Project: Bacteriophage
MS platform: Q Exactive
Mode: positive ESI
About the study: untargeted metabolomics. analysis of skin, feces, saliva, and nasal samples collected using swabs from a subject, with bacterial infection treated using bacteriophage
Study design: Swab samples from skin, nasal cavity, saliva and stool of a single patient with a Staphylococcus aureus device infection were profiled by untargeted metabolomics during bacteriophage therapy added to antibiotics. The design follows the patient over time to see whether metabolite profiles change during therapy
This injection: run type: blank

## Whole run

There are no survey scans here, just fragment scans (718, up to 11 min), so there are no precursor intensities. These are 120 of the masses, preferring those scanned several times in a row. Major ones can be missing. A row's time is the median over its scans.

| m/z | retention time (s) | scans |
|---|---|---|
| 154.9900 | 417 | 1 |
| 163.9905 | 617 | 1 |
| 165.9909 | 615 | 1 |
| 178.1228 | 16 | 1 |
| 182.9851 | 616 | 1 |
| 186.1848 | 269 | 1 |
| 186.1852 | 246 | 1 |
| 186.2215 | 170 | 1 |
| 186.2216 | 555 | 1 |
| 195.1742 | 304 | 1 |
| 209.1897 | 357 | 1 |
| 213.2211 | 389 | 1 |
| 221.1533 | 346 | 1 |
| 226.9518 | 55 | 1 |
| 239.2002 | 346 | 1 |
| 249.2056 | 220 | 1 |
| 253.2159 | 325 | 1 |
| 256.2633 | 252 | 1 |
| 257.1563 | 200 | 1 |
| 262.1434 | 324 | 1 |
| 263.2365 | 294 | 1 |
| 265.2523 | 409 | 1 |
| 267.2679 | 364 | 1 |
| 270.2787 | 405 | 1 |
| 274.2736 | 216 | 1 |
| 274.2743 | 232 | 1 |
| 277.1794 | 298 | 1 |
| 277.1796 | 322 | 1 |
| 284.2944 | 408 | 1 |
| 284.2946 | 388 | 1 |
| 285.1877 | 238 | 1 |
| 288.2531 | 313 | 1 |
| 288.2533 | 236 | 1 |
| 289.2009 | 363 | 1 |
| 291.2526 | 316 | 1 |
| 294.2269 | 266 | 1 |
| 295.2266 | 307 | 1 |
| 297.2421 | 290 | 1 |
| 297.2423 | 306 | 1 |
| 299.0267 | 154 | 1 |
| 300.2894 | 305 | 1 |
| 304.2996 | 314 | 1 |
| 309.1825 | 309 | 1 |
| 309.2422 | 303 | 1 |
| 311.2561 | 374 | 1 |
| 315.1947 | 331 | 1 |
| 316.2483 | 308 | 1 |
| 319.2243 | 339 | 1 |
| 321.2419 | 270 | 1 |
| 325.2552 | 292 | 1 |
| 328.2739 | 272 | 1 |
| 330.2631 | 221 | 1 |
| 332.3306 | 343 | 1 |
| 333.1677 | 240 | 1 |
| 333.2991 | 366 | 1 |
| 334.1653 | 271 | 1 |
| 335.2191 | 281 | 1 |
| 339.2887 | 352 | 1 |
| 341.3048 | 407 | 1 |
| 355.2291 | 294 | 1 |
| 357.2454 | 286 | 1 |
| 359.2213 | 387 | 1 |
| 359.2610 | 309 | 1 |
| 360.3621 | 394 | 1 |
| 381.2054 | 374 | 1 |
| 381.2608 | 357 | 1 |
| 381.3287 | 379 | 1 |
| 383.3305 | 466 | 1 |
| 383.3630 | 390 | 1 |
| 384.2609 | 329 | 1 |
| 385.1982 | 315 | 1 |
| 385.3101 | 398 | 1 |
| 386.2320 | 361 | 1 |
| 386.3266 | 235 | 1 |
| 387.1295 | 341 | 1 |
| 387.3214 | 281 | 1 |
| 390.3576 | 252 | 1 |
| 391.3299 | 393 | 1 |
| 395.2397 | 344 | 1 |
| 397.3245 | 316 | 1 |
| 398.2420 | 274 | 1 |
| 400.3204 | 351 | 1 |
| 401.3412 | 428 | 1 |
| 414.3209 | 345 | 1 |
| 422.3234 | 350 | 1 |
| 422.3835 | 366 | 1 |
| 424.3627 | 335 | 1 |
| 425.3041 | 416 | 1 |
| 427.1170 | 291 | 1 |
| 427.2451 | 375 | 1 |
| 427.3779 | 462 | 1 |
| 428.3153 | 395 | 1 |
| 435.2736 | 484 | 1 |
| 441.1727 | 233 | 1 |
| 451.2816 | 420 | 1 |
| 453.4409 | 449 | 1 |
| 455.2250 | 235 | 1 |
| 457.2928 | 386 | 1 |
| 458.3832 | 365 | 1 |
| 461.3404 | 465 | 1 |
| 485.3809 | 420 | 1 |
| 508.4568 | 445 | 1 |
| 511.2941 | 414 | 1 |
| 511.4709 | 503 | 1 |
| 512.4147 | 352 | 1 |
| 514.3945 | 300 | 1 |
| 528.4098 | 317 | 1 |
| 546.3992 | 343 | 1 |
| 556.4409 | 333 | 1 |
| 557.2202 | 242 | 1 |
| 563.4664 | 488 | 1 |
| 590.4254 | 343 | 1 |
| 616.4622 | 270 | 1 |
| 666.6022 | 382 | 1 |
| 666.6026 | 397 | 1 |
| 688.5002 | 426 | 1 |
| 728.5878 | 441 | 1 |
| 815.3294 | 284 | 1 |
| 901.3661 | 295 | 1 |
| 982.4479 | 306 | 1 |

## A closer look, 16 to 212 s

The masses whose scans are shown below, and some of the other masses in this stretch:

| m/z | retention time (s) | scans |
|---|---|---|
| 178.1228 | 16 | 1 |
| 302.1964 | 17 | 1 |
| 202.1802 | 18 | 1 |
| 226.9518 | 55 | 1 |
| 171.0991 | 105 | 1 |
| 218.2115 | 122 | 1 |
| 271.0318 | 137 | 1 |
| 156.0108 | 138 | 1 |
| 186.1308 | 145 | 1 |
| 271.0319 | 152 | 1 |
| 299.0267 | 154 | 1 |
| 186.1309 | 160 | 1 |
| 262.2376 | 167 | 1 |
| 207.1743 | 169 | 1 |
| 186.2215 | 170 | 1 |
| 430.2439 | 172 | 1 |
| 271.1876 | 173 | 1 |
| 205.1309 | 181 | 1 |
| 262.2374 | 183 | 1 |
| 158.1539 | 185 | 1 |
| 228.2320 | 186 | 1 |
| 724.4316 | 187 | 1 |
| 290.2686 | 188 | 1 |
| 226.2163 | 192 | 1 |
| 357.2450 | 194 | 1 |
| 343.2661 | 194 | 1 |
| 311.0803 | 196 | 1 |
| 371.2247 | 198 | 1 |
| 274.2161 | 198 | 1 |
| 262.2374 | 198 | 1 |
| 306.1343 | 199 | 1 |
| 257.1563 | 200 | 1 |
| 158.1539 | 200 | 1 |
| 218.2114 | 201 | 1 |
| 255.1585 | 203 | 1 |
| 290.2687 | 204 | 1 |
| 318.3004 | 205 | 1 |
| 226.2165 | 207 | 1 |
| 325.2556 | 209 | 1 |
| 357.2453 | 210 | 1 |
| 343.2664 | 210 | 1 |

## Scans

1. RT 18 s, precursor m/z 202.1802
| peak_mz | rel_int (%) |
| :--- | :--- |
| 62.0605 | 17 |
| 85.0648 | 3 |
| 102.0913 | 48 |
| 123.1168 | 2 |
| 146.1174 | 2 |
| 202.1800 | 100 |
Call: 4-Hydroxy-1-(2-hydroxyethyl)-2,2,6,6-tetramethylpiperidine, C11H23NO2, [M+H]+, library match (level 2). SMILES C1(O)CC(C)(C)N(CCO)C(C)(C)C1.
Peaks: 62.0605: C2H8NO+ (C9H16O lost) | 85.0648: C5H9O+ (C6H15NO lost) | 102.0913: C5H12NO+ (C6H12O lost) | 123.1168: C9H15+ | 146.1174: C7H16NO2+ (C4H8 lost) | 202.1800: C11H24NO2+ precursor

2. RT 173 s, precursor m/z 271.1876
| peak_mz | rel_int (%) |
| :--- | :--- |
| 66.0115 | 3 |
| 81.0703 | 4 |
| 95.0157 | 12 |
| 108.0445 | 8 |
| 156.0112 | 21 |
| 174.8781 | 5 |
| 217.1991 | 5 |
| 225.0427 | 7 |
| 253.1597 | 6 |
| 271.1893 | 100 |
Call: Unknown.

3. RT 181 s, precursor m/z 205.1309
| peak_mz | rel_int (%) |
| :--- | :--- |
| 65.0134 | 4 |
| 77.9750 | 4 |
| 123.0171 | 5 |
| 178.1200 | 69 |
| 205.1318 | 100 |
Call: Likely formula C10H18N2O ([M+Na]+, ion C10H18N2NaO+). Confidence 0.77.
Peaks: 65.0134: C3HN2+ | 178.1200: C9H17NNaO+ (HCN lost) | 205.1318: C10H18N2NaO+ precursor

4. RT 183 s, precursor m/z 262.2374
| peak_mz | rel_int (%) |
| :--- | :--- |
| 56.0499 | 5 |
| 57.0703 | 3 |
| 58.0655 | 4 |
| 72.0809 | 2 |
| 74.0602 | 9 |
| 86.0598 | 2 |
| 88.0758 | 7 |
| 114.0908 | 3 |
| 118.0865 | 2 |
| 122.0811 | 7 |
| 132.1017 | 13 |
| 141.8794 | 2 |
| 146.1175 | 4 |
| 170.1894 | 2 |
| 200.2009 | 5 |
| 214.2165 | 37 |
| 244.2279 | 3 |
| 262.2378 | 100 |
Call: The ion is C14H32NO3+. Confidence 0.98.
Peaks: 56.0499: C3H6N+ | 57.0703: C4H9+ | 58.0655: C3H8N+ | 72.0809: C4H10N+ (C10H22O3 lost) | 74.0602: C3H8NO+ (C11H24O2 lost) | 86.0598: C4H8NO+ | 88.0758: C4H10NO+ (C10H22O2 lost) | 114.0908: C6H12NO+ | 118.0865: C5H12NO2+ (C9H20O lost) | 122.0811: C4H12NO3+ (C10H20 lost) | 132.1017: C6H14NO2+ (C8H18O lost) | 146.1175: C7H16NO2+ (C7H16O lost) | 170.1894: C11H24N+ (C3H8O3 lost) | 200.2009: C12H26NO+ (C2H6O2 lost) | 214.2165: C13H28NO+ (CH4O2 lost) | 244.2279: C14H30NO2+ (H2O lost) | 262.2378: C14H32NO3+ precursor

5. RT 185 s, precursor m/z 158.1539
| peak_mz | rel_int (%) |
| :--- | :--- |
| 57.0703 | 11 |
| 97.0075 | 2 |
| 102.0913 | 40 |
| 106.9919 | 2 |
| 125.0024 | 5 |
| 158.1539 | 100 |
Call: Likely formula C9H19NO ([M+H]+, ion C9H20NO+). Confidence 0.96.
Peaks: 57.0703: C4H9+ (C5H11NO lost) | 102.0913: C5H12NO+ (C4H8 lost) | 158.1539: C9H20NO+ precursor

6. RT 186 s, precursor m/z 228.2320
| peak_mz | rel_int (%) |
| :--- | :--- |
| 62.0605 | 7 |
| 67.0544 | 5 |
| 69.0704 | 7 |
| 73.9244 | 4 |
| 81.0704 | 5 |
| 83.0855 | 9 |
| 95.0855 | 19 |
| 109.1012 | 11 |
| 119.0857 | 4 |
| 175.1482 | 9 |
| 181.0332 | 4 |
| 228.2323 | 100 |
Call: The ion is C14H30NO+. Confidence 0.99.
Peaks: 62.0605: C2H8NO+ (C12H22 lost) | 67.0544: C5H7+ | 69.0704: C5H9+ (C9H21NO lost) | 81.0704: C6H9+ | 83.0855: C6H11+ (C8H19NO lost) | 95.0855: C7H11+ | 109.1012: C8H13+ | 228.2323: C14H30NO+ precursor

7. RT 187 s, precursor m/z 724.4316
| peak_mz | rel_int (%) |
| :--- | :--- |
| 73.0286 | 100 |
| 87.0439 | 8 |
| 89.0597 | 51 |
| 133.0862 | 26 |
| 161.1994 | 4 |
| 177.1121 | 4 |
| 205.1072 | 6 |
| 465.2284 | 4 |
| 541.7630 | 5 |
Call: Likely formula C31H62O17 ([M+NH4]+, ion C31H66NO17+). Confidence 0.81.
Candidates for C31H62O17 [M+NH4]+, with the chance of each: O=C(O)CCOCCOCCOCCOCCOCCOCCOCCOCCOCCOCCOCCOCCOCCOCCO 0.15 | O=COCCOCCOCCOCCOCCOCCOCCOCCOCCOCCOCCOCCOCCOCCOCCO (in silico) 0.10 | COC(=O)COCCOCCOCCOCCOCCOCCOCCOCCOCCOCCOCCOCCOCCOCCO 0.08 | something else 0.67
Peaks: 73.0286: C3H5O2+ | 87.0439: C4H7O2+ | 89.0597: C4H9O2+ | 133.0862: C6H13O3+ | 177.1121: C8H17O4+ | 205.1072: C9H17O5+

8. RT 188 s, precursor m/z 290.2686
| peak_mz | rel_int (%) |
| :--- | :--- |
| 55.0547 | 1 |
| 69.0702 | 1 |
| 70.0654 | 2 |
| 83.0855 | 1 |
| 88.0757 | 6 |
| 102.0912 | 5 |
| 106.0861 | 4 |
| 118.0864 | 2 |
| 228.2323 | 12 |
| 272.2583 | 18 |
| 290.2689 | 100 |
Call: Likely formula C16H35NO3 ([M+H]+, ion C16H36NO3+). Confidence 0.89.
Candidates for C16H35NO3 [M+H]+, with the chance of each: 2-[decyl-[2-(2-hydroxyethoxy)ethyl]amino]ethanol, CCCCCCCCCCN(CCO)CCOCCO 0.51 | something else 0.49
Peaks: 55.0547: C4H7+ | 69.0702: C5H9+ | 70.0654: C4H8N+ | 83.0855: C6H11+ | 88.0757: C4H10NO+ | 102.0912: C5H12NO+ (C11H24O2 lost) | 106.0861: C4H12NO2+ (C12H24O lost) | 118.0864: C5H12NO2+ (C11H24O lost) | 228.2323: C14H30NO+ (C2H6O2 lost) | 272.2583: C16H34NO2+ (H2O lost) | 290.2689: C16H36NO3+ precursor

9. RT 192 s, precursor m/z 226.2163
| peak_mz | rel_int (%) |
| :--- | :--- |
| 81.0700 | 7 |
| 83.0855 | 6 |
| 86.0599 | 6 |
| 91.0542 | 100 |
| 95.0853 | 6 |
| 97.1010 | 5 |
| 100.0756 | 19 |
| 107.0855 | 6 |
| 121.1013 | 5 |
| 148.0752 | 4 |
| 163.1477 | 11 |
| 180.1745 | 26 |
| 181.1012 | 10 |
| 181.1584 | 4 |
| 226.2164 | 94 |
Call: The ion is C14H28NO+. Confidence 0.99.
Peaks: 81.0700: C6H9+ (C8H19NO lost) | 83.0855: C6H11+ (C8H17NO lost) | 86.0599: C4H8NO+ (C10H20 lost) | 91.0542: C7H7+ | 95.0853: C7H11+ (C7H17NO lost) | 97.1010: C7H13+ (C7H15NO lost) | 100.0756: C5H10NO+ (C9H18 lost) | 107.0855: C8H11+ | 121.1013: C9H13+ | 163.1477: C12H19+ | 180.1745: C12H22N+ (C2H6O lost) | 181.1584: C12H21O+ (C2H7N lost) | 226.2164: C14H28NO+ precursor

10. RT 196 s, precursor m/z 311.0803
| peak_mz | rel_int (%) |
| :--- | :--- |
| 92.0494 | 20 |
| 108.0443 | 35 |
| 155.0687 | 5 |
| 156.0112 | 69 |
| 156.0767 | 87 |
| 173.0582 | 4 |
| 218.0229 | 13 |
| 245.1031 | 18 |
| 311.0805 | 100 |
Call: Putatively Sulfadimethoxine (C12H14N4O4S, [M+H]+): COc1cc(NS(=O)(=O)c2ccc(N)cc2)nc(OC)n1 Could also be Sulfadoxine (COc1ncnc(NS(=O)(=O)c2ccc(N)cc2)c1OC).
Peaks: 92.0494: C6H6N+ | 108.0443: C6H6NO+ | 156.0112: C6H6NO2S+ (C6H9N3O2 lost) | 156.0767: C6H10N3O2+ (C6H5NO2S lost) | 218.0229: C6H8N3O4S+ (C6H7N lost) | 245.1031: C12H13N4O2+ (H2O2S lost) | 311.0805: C12H15N4O4S+ precursor

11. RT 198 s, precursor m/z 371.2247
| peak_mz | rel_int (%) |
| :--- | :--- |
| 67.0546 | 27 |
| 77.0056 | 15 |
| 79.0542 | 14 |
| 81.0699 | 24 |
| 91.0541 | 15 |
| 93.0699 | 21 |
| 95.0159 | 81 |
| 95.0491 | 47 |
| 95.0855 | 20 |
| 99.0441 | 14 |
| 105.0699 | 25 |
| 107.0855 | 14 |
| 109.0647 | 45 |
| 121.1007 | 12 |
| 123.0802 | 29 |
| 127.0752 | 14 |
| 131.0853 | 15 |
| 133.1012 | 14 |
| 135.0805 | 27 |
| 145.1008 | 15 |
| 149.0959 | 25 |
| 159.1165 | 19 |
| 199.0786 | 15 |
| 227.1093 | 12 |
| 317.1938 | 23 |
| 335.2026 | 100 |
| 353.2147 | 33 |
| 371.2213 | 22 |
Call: Formula candidates: C20H35O4S+ 0.72. Under C20H35O4S+: fragments: 353.2147 C20H33O3S+, 335.2026 C20H31O2S+, 317.1938 C20H29OS+, 227.1093 C12H19O2S+, 199.0786 C10H15O2S+, 159.1165 C12H15+, 149.0959 C10H13O+, 145.1008 C11H13+, 135.0805 C9H11O+, 133.1012 C10H13+, 131.0853 C10H11+, 127.0752 C7H11O2+, 123.0802 C8H11O+, 121.1007 C9H13+, 109.0647 C7H9O+, 107.0855 C8H11+, 105.0699 C8H9+, 99.0441 C5H7O2+, 95.0855 C7H11+, 95.0491 C6H7O+, 95.0159 C2H7O2S+, 93.0699 C7H9+, 91.0541 C7H7+, 81.0699 C6H9+, 79.0542 C6H7+, 77.0056 C2H5OS+, 67.0546 C5H7+. Precursor loses H2O to 353.2147, 3 H2O to 317.1938.

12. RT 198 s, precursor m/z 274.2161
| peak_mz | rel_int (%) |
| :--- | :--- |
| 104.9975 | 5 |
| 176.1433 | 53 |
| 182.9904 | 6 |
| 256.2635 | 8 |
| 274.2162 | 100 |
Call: Likely formula C18H27NO ([M+H]+, ion C18H28NO+). Confidence 0.89.
Peaks: 176.1433: C12H18N+ (C6H10O lost) | 274.2162: C18H28NO+ precursor

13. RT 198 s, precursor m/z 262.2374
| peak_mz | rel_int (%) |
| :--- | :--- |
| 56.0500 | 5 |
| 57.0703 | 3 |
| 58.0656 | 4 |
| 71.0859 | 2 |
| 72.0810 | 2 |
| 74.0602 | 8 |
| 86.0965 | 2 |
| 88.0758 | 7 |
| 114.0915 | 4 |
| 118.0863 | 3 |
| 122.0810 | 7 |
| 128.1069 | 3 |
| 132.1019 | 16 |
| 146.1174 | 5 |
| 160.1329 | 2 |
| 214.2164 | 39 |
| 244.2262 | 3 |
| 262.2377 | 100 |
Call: The ion is C14H32NO3+. Confidence 0.98.
Peaks: 56.0500: C3H6N+ | 57.0703: C4H9+ | 58.0656: C3H8N+ | 71.0859: C5H11+ (C9H21NO3 lost) | 72.0810: C4H10N+ (C10H22O3 lost) | 74.0602: C3H8NO+ (C11H24O2 lost) | 86.0965: C5H12N+ (C9H20O3 lost) | 88.0758: C4H10NO+ (C10H22O2 lost) | 114.0915: C6H12NO+ | 118.0863: C5H12NO2+ (C9H20O lost) | 122.0810: C4H12NO3+ (C10H20 lost) | 128.1069: C7H14NO+ | 132.1019: C6H14NO2+ (C8H18O lost) | 146.1174: C7H16NO2+ (C7H16O lost) | 160.1329: C8H18NO2+ (C6H14O lost) | 214.2164: C13H28NO+ (CH4O2 lost) | 244.2262: C14H30NO2+ (H2O lost) | 262.2377: C14H32NO3+ precursor

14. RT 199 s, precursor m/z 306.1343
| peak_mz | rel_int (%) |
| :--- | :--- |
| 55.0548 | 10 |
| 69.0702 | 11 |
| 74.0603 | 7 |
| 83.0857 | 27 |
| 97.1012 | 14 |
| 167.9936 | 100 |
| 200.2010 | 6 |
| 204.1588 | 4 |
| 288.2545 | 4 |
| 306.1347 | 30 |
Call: Tentative composition C17H24NS2+. Confidence 0.51.
Peaks: 55.0548: C4H7+ | 69.0702: C5H9+ | 83.0857: C6H11+ | 97.1012: C7H13+ | 167.9936: C7H6NS2+ (C10H18 lost) | 306.1347: C17H24NS2+ precursor

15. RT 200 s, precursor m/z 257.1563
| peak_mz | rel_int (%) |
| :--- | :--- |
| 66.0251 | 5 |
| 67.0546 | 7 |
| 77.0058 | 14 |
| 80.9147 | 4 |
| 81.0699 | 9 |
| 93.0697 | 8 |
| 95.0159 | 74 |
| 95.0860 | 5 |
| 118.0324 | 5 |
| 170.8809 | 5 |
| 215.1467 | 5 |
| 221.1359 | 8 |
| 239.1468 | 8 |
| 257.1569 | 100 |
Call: Tentative composition C14H25O2S+. Confidence 0.61.
Peaks: 67.0546: C5H7+ (C9H18O2S lost) | 77.0058: C2H5OS+ (C12H20O lost) | 81.0699: C6H9+ (C8H16O2S lost) | 93.0697: C7H9+ (C7H16O2S lost) | 95.0159: C2H7O2S+ (C12H18 lost) | 95.0860: C7H11+ (C7H14O2S lost) | 215.1467: C12H23OS+ (C2H2O lost) | 239.1468: C14H23OS+ (H2O lost) | 257.1569: C14H25O2S+ precursor

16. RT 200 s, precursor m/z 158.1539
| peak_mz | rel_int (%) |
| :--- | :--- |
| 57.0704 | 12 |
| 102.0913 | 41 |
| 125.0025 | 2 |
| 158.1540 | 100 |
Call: Likely formula C9H19NO ([M+H]+, ion C9H20NO+). Confidence 0.97.
Peaks: 57.0704: C4H9+ (C5H11NO lost) | 102.0913: C5H12NO+ (C4H8 lost) | 158.1540: C9H20NO+ precursor

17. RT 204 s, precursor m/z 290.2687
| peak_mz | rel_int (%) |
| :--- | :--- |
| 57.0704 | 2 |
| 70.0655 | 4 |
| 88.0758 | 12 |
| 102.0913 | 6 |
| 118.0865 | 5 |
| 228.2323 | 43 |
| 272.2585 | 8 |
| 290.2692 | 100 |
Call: Likely formula C16H35NO3 ([M+H]+, ion C16H36NO3+). Confidence 0.78.
Candidates for C16H35NO3 [M+H]+, with the chance of each: N,N-bis(2-hydroxyethyl)dodecan-1-amine oxide, CCCCCCCCCCCC[N+]([O-])(CCO)CCO 0.23 | 2-[decyl-[2-(2-hydroxyethoxy)ethyl]amino]ethanol, CCCCCCCCCCN(CCO)CCOCCO 0.21 | 1-[bis(2-hydroxyethyl)amino]dodecan-2-ol, CCCCCCCCCCC(O)CN(CCO)CCO 0.05 | something else 0.51
Peaks: 57.0704: C4H9+ | 70.0655: C4H8N+ | 88.0758: C4H10NO+ | 102.0913: C5H12NO+ (C11H24O2 lost) | 118.0865: C5H12NO2+ (C11H24O lost) | 228.2323: C14H30NO+ (C2H6O2 lost) | 272.2585: C16H34NO2+ (H2O lost) | 290.2692: C16H36NO3+ precursor

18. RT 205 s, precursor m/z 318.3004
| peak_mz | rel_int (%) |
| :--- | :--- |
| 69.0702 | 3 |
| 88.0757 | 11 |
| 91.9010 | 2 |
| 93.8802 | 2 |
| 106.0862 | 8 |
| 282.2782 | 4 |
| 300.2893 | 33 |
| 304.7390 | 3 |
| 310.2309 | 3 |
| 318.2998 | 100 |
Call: The ion is C18H40NO3+. Confidence 1.00.
Peaks: 69.0702: C5H9+ | 88.0757: C4H10NO+ | 106.0862: C4H12NO2+ | 282.2782: C18H36NO+ (2 H2O lost) | 300.2893: C18H38NO2+ (H2O lost) | 318.2998: C18H40NO3+ precursor

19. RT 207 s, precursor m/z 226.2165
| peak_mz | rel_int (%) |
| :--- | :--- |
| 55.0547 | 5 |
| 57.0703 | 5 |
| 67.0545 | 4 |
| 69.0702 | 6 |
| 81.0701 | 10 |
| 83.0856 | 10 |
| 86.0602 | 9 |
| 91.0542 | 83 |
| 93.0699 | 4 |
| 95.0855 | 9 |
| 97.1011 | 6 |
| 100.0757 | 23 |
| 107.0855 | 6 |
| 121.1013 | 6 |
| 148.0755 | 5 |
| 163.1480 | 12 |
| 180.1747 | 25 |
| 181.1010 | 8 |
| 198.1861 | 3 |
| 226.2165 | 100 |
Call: The ion is C14H28NO+. Confidence 0.99.
Peaks: 55.0547: C4H7+ (C10H21NO lost) | 57.0703: C4H9+ (C10H19NO lost) | 67.0545: C5H7+ (C9H21NO lost) | 69.0702: C5H9+ (C9H19NO lost) | 81.0701: C6H9+ (C8H19NO lost) | 83.0856: C6H11+ (C8H17NO lost) | 86.0602: C4H8NO+ (C10H20 lost) | 91.0542: C7H7+ | 93.0699: C7H9+ | 95.0855: C7H11+ (C7H17NO lost) | 97.1011: C7H13+ (C7H15NO lost) | 100.0757: C5H10NO+ (C9H18 lost) | 107.0855: C8H11+ | 121.1013: C9H13+ | 163.1480: C12H19+ | 180.1747: C12H22N+ (C2H6O lost) | 198.1861: C12H24NO+ (C2H4 lost) | 226.2165: C14H28NO+ precursor

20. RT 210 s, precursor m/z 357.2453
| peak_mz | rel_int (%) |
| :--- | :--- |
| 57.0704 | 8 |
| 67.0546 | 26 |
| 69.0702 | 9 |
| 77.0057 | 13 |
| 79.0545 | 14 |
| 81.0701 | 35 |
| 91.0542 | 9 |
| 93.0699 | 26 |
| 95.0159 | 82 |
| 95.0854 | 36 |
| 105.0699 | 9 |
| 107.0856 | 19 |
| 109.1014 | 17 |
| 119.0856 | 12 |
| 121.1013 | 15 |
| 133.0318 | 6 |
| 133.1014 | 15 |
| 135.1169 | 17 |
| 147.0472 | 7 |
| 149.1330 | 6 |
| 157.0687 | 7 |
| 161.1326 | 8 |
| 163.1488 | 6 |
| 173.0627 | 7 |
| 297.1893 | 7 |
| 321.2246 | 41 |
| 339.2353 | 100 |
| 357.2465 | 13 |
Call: Formula candidates: C20H37O3S+ 0.77. Under C20H37O3S+: assigned ions: 339.2353 C20H35O2S+, 321.2246 C20H33OS+, 173.0627 C8H13O2S+, 163.1488 C12H19+, 161.1326 C12H17+, 157.0687 C8H13OS+, 149.1330 C11H17+, 147.0472 C6H11O2S+, 135.1169 C10H15+, 133.1014 C10H13+, 133.0318 C5H9O2S+, 121.1013 C9H13+, 119.0856 C9H11+, 109.1014 C8H13+, 107.0856 C8H11+, 105.0699 C8H9+, 95.0854 C7H11+, 95.0159 C2H7O2S+, 93.0699 C7H9+, 91.0542 C7H7+, 81.0701 C6H9+, 79.0545 C6H7+, 77.0057 C2H5OS+, 69.0702 C5H9+, 67.0546 C5H7+, 57.0704 C4H9+. Precursor loses H2O to 339.2353, 2 H2O to 321.2246.

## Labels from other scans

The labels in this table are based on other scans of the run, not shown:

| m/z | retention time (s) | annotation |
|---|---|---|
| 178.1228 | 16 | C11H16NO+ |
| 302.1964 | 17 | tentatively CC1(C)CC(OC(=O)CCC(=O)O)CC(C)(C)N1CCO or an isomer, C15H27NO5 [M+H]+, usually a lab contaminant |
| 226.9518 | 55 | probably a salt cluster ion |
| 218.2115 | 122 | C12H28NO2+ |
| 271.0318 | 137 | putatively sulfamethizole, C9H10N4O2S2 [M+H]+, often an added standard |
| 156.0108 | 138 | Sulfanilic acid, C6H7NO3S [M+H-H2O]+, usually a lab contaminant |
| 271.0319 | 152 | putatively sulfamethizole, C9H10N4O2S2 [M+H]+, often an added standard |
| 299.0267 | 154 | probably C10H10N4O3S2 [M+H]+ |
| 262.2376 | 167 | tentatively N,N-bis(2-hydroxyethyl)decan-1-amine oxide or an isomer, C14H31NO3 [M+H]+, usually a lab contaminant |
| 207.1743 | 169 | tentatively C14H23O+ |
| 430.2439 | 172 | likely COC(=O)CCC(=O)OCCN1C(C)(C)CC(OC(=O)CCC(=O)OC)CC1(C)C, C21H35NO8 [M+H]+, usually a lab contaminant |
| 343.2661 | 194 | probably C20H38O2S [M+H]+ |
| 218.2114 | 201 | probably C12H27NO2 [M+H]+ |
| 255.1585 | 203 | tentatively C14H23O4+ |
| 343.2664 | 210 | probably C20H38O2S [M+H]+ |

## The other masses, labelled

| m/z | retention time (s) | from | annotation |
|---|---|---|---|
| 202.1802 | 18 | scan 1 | putatively 4-Hydroxy-1-(2-hydroxyethyl)-2,2,6,6-tetramethylpiperidine, C11H23NO2 [M+H]+, usually a lab contaminant |
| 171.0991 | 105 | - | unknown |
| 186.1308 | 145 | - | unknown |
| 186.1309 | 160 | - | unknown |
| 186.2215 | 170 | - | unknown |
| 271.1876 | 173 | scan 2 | unknown |
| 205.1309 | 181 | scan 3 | probably C10H18N2O [M+Na]+ |
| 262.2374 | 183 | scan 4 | C14H32NO3+ |
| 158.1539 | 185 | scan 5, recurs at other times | probably C9H19NO [M+H]+ (perhaps background, or a peak's tail) |
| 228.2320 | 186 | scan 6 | C14H30NO+ |
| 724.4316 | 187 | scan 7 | probably C31H62O17 [M+NH4]+ |
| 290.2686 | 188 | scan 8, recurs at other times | probably C16H35NO3 [M+H]+ (perhaps background, or a peak's tail) |
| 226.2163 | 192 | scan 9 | C14H28NO+ |
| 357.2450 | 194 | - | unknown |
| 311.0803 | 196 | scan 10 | putatively Sulfadimethoxine or an isomer, C12H14N4O4S [M+H]+, often an added standard |
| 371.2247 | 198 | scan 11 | unknown |
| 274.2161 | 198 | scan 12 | probably C18H27NO [M+H]+ |
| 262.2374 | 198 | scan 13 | C14H32NO3+ |
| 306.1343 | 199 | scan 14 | tentatively C17H24NS2+ |
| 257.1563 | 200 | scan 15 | tentatively C14H25O2S+ |
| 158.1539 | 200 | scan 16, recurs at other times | probably C9H19NO [M+H]+ (perhaps background, or a peak's tail) |
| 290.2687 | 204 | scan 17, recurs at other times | probably C16H35NO3 [M+H]+ (perhaps background, or a peak's tail) |
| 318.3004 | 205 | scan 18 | C18H40NO3+ |
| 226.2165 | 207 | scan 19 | C14H28NO+ |
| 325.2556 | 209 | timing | probably [M+H-H2O]+ of the molecule that gives 343.2664 (C20H38O2S) |
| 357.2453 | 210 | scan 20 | unknown |

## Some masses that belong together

- At 210 s, 2 masses probably come from one molecule, C20H38O2S: 343.2664 [M+H]+ and 325.2556 [M+H-H2O]+.